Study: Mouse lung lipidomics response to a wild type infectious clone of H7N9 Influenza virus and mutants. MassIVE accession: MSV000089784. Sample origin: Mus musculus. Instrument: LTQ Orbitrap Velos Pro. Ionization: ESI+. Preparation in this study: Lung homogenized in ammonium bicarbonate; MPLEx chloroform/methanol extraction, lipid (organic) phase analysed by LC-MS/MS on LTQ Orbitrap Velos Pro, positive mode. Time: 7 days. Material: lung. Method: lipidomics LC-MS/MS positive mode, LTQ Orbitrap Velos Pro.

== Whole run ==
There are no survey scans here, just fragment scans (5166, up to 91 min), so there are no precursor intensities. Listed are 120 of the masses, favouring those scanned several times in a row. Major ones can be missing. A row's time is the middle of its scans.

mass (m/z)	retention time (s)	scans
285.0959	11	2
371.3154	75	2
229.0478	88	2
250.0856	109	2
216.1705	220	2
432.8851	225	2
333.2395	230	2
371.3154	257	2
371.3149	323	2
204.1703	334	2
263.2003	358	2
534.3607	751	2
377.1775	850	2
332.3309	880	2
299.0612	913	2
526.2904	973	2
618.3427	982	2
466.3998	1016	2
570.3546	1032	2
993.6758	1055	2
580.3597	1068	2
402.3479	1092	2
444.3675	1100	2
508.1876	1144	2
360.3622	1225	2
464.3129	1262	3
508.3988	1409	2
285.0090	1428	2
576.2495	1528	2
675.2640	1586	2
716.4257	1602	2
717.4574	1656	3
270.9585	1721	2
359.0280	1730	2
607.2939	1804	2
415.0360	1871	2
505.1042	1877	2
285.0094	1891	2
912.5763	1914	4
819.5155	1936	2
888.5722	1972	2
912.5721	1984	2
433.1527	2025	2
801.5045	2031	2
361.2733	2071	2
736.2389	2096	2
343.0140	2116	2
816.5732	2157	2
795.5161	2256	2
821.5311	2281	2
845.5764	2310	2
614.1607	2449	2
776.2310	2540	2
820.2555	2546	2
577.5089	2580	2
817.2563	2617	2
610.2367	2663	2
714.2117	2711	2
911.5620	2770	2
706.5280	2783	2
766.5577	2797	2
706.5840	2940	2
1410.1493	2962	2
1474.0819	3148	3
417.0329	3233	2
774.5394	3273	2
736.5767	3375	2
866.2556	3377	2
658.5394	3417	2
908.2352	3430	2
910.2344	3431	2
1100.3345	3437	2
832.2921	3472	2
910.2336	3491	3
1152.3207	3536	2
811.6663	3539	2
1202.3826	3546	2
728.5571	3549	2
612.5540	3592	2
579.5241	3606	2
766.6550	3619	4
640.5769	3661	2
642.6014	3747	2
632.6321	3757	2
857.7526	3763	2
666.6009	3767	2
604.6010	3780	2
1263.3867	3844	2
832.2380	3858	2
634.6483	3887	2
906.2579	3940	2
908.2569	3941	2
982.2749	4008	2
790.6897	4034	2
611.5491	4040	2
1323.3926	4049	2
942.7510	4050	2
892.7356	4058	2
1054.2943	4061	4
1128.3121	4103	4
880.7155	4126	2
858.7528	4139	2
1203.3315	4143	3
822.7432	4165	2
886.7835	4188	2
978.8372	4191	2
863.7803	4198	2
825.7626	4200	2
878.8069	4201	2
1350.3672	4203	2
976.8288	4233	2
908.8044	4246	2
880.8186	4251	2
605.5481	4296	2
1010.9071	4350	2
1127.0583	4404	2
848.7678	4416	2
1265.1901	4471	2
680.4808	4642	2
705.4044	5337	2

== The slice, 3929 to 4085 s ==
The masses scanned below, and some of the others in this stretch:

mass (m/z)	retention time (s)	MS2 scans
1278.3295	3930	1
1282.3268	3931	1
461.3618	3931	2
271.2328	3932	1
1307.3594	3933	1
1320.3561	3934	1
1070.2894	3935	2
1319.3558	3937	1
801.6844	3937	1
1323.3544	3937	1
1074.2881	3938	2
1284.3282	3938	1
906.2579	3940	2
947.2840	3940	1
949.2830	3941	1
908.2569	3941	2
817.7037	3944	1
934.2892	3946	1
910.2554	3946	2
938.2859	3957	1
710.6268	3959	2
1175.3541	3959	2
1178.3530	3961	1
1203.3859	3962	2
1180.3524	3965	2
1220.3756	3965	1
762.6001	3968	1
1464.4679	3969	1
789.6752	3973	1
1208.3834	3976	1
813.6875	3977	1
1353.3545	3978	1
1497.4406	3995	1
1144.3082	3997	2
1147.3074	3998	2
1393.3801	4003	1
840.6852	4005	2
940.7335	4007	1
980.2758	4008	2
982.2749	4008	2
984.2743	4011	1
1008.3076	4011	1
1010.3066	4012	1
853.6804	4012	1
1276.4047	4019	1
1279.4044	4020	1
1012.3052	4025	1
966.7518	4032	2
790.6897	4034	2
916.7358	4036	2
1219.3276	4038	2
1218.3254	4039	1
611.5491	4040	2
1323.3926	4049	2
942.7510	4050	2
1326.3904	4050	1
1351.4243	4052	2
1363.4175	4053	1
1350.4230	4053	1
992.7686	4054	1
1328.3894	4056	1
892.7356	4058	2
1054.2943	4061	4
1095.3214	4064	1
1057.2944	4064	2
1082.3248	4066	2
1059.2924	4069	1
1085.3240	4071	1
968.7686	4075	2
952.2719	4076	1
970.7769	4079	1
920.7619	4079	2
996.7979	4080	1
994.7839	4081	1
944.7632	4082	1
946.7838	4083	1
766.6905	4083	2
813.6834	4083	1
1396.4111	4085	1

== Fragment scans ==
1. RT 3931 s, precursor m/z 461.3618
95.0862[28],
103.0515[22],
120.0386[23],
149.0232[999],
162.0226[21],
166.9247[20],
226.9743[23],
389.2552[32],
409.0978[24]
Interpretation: Tentative composition C29H49O4+. (p = 0.88). Class: Benzene and substituted derivatives.
Assigned peaks: 149.0232 C8H5O3+
Chance of each structure for C29H48O4 [M+H]+: 1-O-decyl 2-O-undecyl benzene-1,2-dicarboxylate, CCCCCCCCCCCOC(=O)c1ccccc1C(=O)OCCCCCCCCCC 0.22 | 1-O-decyl 2-O-(9-methyldecyl) benzene-1,2-dicarboxylate, CCCCCCCCCCOC(=O)c1ccccc1C(=O)OCCCCCCCCC(C)C 0.10 | 2-O-(8-methylnonyl) 1-O-undecyl benzene-1,2-dicarboxylate, CCCCCCCCCCCOC(=O)c1ccccc1C(=O)OCCCCCCCC(C)C 0.07 | CCCCCCCCCCCCCCOC(=O)c1ccccc1C(=O)OC(C)CCC(C)C 0.04 | CC(C)CCCCCCCCCCOC(=O)c1ccccc1C(=O)OCCCCCC(C)C 0.04 | other 0.53

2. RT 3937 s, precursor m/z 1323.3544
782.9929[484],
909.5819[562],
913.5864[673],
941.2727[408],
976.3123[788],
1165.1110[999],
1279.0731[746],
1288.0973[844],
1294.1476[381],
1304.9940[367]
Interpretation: Tentative composition C65H61Cl2N10O17+. This ion alone may not settle the call. Much of the strong signal is not assigned to this ion.

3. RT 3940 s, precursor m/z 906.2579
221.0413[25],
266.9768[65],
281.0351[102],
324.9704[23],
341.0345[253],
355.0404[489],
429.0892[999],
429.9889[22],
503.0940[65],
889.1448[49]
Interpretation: Likely siloxane background ion. A better scan would help confirm this. (p = 0.93)

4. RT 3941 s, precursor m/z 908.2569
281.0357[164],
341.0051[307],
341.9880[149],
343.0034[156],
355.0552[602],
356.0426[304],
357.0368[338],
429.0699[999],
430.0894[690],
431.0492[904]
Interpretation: Likely siloxane background ion. A better scan would help confirm this. (p = 0.93)

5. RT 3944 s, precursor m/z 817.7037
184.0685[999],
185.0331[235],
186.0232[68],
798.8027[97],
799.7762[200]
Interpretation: Tentative composition C47H96N2O6P+. The selected precursor is its M+2 isotope peak.

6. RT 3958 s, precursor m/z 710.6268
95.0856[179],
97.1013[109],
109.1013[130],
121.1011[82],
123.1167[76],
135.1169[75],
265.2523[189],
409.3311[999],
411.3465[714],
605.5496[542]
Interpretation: Lipid: TG 40:1 (C43H80O6, [M+NH4]+). Only the total of carbons and double bonds is known.
Assigned peaks: 605.5496 C39H73O4+ loss of C4H11NO2 | 411.3465 C25H47O4+ | 409.3311 C25H45O4+ | 265.2523 C18H33O+ | 135.1169 C10H15+ | 123.1167 C9H15+ | 121.1011 C9H13+ | 109.1013 C8H13+ | 97.1013 C7H13+ | 95.0856 C7H11+

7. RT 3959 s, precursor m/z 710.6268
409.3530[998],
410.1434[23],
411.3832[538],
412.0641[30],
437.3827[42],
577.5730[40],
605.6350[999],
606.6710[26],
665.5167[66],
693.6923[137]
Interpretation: Composition C43H84NO6+; not identified further. (p = 0.98). Class: Glycerolipids. A better scan would help confirm this.
Assigned peaks: 577.5730 C42H73+ | 411.3832 C26H51O3+

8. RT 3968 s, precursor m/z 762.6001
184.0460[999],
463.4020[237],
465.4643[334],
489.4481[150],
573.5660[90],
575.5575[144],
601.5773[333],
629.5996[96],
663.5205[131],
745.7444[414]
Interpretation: Tentative composition C42H85NO8P+.

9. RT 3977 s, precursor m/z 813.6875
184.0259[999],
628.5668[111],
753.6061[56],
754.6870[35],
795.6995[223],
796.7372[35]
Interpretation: Tentative composition C47H94N2O6P+.

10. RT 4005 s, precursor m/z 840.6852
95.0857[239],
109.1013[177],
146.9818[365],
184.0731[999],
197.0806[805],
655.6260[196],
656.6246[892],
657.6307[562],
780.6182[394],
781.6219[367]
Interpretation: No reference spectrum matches. No confident formula. Small ions: 109.1013 C8H13+, 95.0857 C7H11+.

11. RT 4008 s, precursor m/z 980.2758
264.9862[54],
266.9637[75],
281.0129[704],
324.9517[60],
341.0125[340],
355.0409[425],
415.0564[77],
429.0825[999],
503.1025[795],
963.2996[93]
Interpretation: Likely siloxane background ion. A better scan would help confirm this. (p = 0.93)

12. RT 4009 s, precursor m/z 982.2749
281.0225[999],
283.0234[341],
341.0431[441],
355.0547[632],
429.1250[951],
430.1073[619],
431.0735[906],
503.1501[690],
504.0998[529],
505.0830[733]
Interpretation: Likely siloxane background ion. A better scan would help confirm this. (p = 0.93)

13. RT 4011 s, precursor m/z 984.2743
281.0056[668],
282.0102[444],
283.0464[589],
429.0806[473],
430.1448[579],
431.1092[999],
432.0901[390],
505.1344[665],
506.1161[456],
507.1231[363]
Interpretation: Likely siloxane background ion. A better scan would help confirm this. (p = 0.93)

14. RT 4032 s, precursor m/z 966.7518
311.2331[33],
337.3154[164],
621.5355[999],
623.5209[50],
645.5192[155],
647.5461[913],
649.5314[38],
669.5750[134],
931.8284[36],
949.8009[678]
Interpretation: Tentative composition C63H100NO6+.

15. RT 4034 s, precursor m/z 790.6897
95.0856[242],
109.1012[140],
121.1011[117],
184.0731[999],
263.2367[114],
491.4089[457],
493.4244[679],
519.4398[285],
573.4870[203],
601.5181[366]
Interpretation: triacylglycerol; TG 46:3; C49H88O6; [M+NH4]+.
Assigned peaks: 601.5181 C39H69O4+ loss of C10H23NO2 | 573.4870 C37H65O4+ | 519.4398 C33H59O4+ | 493.4244 C31H57O4+ | 491.4089 C31H55O4+ | 263.2367 C18H31O+ | 121.1011 C9H13+ | 109.1012 C8H13+ | 95.0856 C7H11+

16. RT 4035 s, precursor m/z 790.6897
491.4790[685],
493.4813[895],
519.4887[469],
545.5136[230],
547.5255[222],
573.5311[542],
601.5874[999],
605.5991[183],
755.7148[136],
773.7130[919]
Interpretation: Composition C49H92NO6+; not identified further. A better scan would help confirm this.

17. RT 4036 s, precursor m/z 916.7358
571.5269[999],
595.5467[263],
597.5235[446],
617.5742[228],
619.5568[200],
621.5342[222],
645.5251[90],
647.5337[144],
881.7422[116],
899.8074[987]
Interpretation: Tentative composition C59H98NO6+. (p = 0.76). Class: Glycerolipids.
Assigned peaks: 645.5251 C44H69O3+ | 621.5342 C38H71NO5+• | 617.5742 C40H75NO3+• | 597.5235 C40H69O3+ | 595.5467 C41H71O2+ | 571.5269 C35H71O5+

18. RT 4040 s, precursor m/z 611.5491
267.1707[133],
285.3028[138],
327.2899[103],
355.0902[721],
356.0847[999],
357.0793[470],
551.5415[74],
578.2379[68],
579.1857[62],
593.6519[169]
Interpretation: Likely siloxane background ion. A better scan would help confirm this. (p = 0.93)

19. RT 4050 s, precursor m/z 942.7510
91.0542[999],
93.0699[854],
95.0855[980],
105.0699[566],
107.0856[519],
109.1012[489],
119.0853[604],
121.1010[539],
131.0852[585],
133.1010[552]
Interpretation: C61H100NO6+; most likely C61H96O6 as [M+NH4]+. No structure assigned. (p = 0.97). Class: Glycerolipids.
Assigned peaks: 133.1010 C10H13+ | 131.0852 C10H11+ | 121.1010 C9H13+ | 119.0853 C9H11+ | 109.1012 C8H13+ | 107.0856 C8H11+ | 105.0699 C8H9+ | 95.0855 C7H11+ | 93.0699 C7H9+ | 91.0542 C7H7+

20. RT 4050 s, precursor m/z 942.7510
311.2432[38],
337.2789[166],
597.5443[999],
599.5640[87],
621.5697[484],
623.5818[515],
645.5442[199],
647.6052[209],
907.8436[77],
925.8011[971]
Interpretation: Composition C61H100NO6+; not identified further. (p = 0.98). Class: Glycerolipids. A better scan would help confirm this.
Assigned peaks: 645.5442 C41H73O5+ | 597.5443 C37H73O5+

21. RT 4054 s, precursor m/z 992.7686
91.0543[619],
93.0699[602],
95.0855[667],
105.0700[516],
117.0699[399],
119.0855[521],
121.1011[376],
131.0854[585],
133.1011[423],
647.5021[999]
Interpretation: triacylglycerol; TG 62:14; C65H98O6; [M+NH4]+.
Assigned peaks: 647.5021 C43H67O4+ | 133.1011 C10H13+ | 131.0854 C10H11+ | 121.1011 C9H13+ | 119.0855 C9H11+ | 117.0699 C9H9+ | 105.0700 C8H9+ | 95.0855 C7H11+ | 93.0699 C7H9+ | 91.0543 C7H7+

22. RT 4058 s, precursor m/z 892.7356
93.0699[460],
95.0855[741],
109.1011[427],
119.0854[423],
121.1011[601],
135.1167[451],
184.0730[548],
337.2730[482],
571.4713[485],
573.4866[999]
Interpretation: Level 3: TG 54:8 | C57H94O6 | [M+NH4]+.
Assigned peaks: 573.4866 C37H65O4+ | 571.4713 C37H63O4+ | 337.2730 C21H37O3+ | 135.1167 C10H15+ | 121.1011 C9H13+ | 119.0854 C9H11+ | 109.1011 C8H13+ | 95.0855 C7H11+ | 93.0699 C7H9+

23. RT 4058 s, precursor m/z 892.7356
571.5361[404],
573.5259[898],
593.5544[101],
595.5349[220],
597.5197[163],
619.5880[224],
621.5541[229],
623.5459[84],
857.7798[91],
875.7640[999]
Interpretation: Tentative composition C57H98NO6+.

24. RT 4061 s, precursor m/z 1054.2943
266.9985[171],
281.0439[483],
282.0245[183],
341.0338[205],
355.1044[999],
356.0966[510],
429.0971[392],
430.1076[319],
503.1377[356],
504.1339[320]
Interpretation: Likely siloxane background ion. A better scan would help confirm this. (p = 0.93)

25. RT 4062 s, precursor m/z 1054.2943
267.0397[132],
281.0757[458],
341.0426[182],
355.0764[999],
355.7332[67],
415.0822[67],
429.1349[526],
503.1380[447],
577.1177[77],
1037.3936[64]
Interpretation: Likely siloxane background ion. A better scan would help confirm this. (p = 0.93)

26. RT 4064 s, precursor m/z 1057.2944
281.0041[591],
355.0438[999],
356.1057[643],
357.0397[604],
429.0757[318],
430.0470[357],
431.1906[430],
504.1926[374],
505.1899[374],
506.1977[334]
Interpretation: Likely siloxane background ion. A better scan would help confirm this. (p = 0.93)

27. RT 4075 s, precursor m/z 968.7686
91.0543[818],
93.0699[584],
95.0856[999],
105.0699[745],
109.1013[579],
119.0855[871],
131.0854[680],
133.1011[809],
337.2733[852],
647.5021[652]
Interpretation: triacylglycerol; TG 60:12; C63H98O6; [M+NH4]+.
Assigned peaks: 647.5021 C43H67O4+ | 337.2733 C21H37O3+ | 133.1011 C10H13+ | 131.0854 C10H11+ | 119.0855 C9H11+ | 109.1013 C8H13+ | 105.0699 C8H9+ | 95.0856 C7H11+ | 93.0699 C7H9+ | 91.0543 C7H7+

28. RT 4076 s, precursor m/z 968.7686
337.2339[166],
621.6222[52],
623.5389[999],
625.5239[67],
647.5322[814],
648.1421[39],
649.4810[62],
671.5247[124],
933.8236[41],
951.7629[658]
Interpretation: Composition C63H102NO6+; not identified further. (p = 0.90). Class: Glycerolipids.
Assigned peaks: 951.7629 C63H101NO5+• | 671.5247 C42H71O6+ | 649.4810 C42H65O5+ | 623.5389 C42H71O3+

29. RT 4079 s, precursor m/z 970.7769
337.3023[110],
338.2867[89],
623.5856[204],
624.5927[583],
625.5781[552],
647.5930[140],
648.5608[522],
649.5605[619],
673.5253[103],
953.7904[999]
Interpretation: Tentative composition C63H102NO6+. The selected precursor is its M+2 isotope peak. (p = 0.69)

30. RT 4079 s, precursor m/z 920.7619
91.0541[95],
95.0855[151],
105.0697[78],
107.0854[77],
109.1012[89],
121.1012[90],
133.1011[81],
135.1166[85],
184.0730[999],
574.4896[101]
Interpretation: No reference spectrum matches. No confident formula. Small ions: 135.1166 C10H15+, 133.1011 C10H13+, 121.1012 C9H13+, 109.1012 C8H13+, 107.0854 C8H11+, 105.0697 C8H9+, 95.0855 C7H11+, 91.0541 C7H7+.

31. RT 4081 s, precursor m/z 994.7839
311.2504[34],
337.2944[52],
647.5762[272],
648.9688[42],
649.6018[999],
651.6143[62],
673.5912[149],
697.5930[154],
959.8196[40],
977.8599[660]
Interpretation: Tentative composition C65H104NO6+. (p = 0.79). Class: Glycerolipids.
Assigned peaks: 697.5930 C49H77O2+ | 673.5912 C47H77O2+ | 647.5762 C45H75O2+

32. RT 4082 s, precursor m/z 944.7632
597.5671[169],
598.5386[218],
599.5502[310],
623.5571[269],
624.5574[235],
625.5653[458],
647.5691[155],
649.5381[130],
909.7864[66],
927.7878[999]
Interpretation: Tentative composition C61H102NO6+. A better scan would help confirm this. (p = 0.71).
Assigned peaks: 649.5381 C40H73O6+ | 624.5574 C38H74NO5+ | 623.5571 C46H71+ | 598.5386 C36H72NO5+

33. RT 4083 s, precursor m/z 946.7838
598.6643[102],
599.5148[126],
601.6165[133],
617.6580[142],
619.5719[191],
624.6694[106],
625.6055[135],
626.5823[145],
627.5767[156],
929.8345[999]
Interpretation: Tentative composition C61H104NO6+.

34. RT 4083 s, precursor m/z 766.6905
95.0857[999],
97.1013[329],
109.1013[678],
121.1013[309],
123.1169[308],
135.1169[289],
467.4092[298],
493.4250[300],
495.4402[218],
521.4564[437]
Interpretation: Lipid: TG 44:1 (C47H88O6, [M+NH4]+).
Assigned peaks: 521.4564 C33H61O4+ | 495.4402 C31H59O4+ | 493.4250 C31H57O4+ | 467.4092 C29H55O4+ | 135.1169 C10H15+ | 123.1169 C9H15+ | 121.1013 C9H13+ | 109.1013 C8H13+ | 97.1013 C7H13+ | 95.0857 C7H11+

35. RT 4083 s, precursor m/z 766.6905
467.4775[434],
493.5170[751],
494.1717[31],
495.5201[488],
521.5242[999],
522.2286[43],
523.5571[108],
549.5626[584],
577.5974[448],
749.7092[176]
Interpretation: Composition C47H92NO6+; not identified further. A better scan would help confirm this.

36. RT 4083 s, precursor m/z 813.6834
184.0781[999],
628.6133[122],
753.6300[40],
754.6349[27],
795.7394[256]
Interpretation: Tentative composition C47H94N2O6P+. A better scan would help confirm this. Much of the strong signal is not assigned to this ion.

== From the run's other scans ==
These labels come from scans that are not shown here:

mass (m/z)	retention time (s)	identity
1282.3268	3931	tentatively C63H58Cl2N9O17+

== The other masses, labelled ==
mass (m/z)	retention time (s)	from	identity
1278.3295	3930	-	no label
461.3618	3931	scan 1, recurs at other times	tentatively C29H49O4+ (perhaps background, or a peak's tail)
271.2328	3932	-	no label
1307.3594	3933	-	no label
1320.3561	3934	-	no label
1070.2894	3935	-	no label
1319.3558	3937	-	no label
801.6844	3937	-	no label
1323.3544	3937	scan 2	tentatively C65H61Cl2N10O17+ (the spectrum may be mixed)
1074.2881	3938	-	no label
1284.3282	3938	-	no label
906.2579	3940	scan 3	probably a siloxane background ion
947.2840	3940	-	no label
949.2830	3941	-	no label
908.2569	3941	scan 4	probably a siloxane background ion
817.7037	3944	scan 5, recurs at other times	perhaps an isotope peak of C47H96N2O6P+ (perhaps background, or a peak's tail)
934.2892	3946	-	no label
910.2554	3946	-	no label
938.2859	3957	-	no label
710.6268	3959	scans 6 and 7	TG 40:1, C43H80O6 [M+NH4]+
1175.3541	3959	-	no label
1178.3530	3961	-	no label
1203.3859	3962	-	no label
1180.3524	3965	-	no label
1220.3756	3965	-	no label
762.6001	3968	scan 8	tentatively C42H85NO8P+
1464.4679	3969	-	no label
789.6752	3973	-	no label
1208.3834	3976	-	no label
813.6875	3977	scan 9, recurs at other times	tentatively C47H94N2O6P+ (perhaps background, or a peak's tail)
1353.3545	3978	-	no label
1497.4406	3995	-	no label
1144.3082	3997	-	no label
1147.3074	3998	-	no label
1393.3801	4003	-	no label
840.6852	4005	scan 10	no label
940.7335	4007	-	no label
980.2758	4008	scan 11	probably a siloxane background ion
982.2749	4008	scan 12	probably a siloxane background ion
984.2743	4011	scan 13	probably a siloxane background ion
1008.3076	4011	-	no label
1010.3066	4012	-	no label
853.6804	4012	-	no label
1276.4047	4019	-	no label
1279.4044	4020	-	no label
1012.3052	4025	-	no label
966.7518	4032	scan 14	tentatively C63H100NO6+
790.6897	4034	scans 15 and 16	TG 46:3, C49H88O6 [M+NH4]+
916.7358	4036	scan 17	tentatively C59H98NO6+
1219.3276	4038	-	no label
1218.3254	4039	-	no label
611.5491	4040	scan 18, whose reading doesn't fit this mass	no label
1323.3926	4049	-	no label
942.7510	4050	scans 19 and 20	probably C61H96O6 [M+NH4]+
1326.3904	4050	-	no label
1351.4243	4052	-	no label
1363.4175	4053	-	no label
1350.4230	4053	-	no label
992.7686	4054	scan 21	TG 62:14, C65H98O6 [M+NH4]+
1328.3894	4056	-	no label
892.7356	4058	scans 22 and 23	TG 54:8, C57H94O6 [M+NH4]+
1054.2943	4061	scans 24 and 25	probably a siloxane background ion
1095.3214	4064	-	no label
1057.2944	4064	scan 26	probably a siloxane background ion
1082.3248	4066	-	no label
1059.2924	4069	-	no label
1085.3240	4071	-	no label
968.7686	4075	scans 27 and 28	TG 60:12, C63H98O6 [M+NH4]+
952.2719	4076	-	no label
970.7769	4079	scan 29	perhaps an isotope peak of C63H102NO6+
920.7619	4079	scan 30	no label
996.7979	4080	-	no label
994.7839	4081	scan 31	tentatively C65H104NO6+
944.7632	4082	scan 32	tentatively C61H102NO6+
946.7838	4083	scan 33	tentatively C61H104NO6+
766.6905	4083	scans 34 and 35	TG 44:1, C47H88O6 [M+NH4]+
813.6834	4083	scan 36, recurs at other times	tentatively C47H94N2O6P+ (the spectrum may be mixed) (perhaps background, or a peak's tail)
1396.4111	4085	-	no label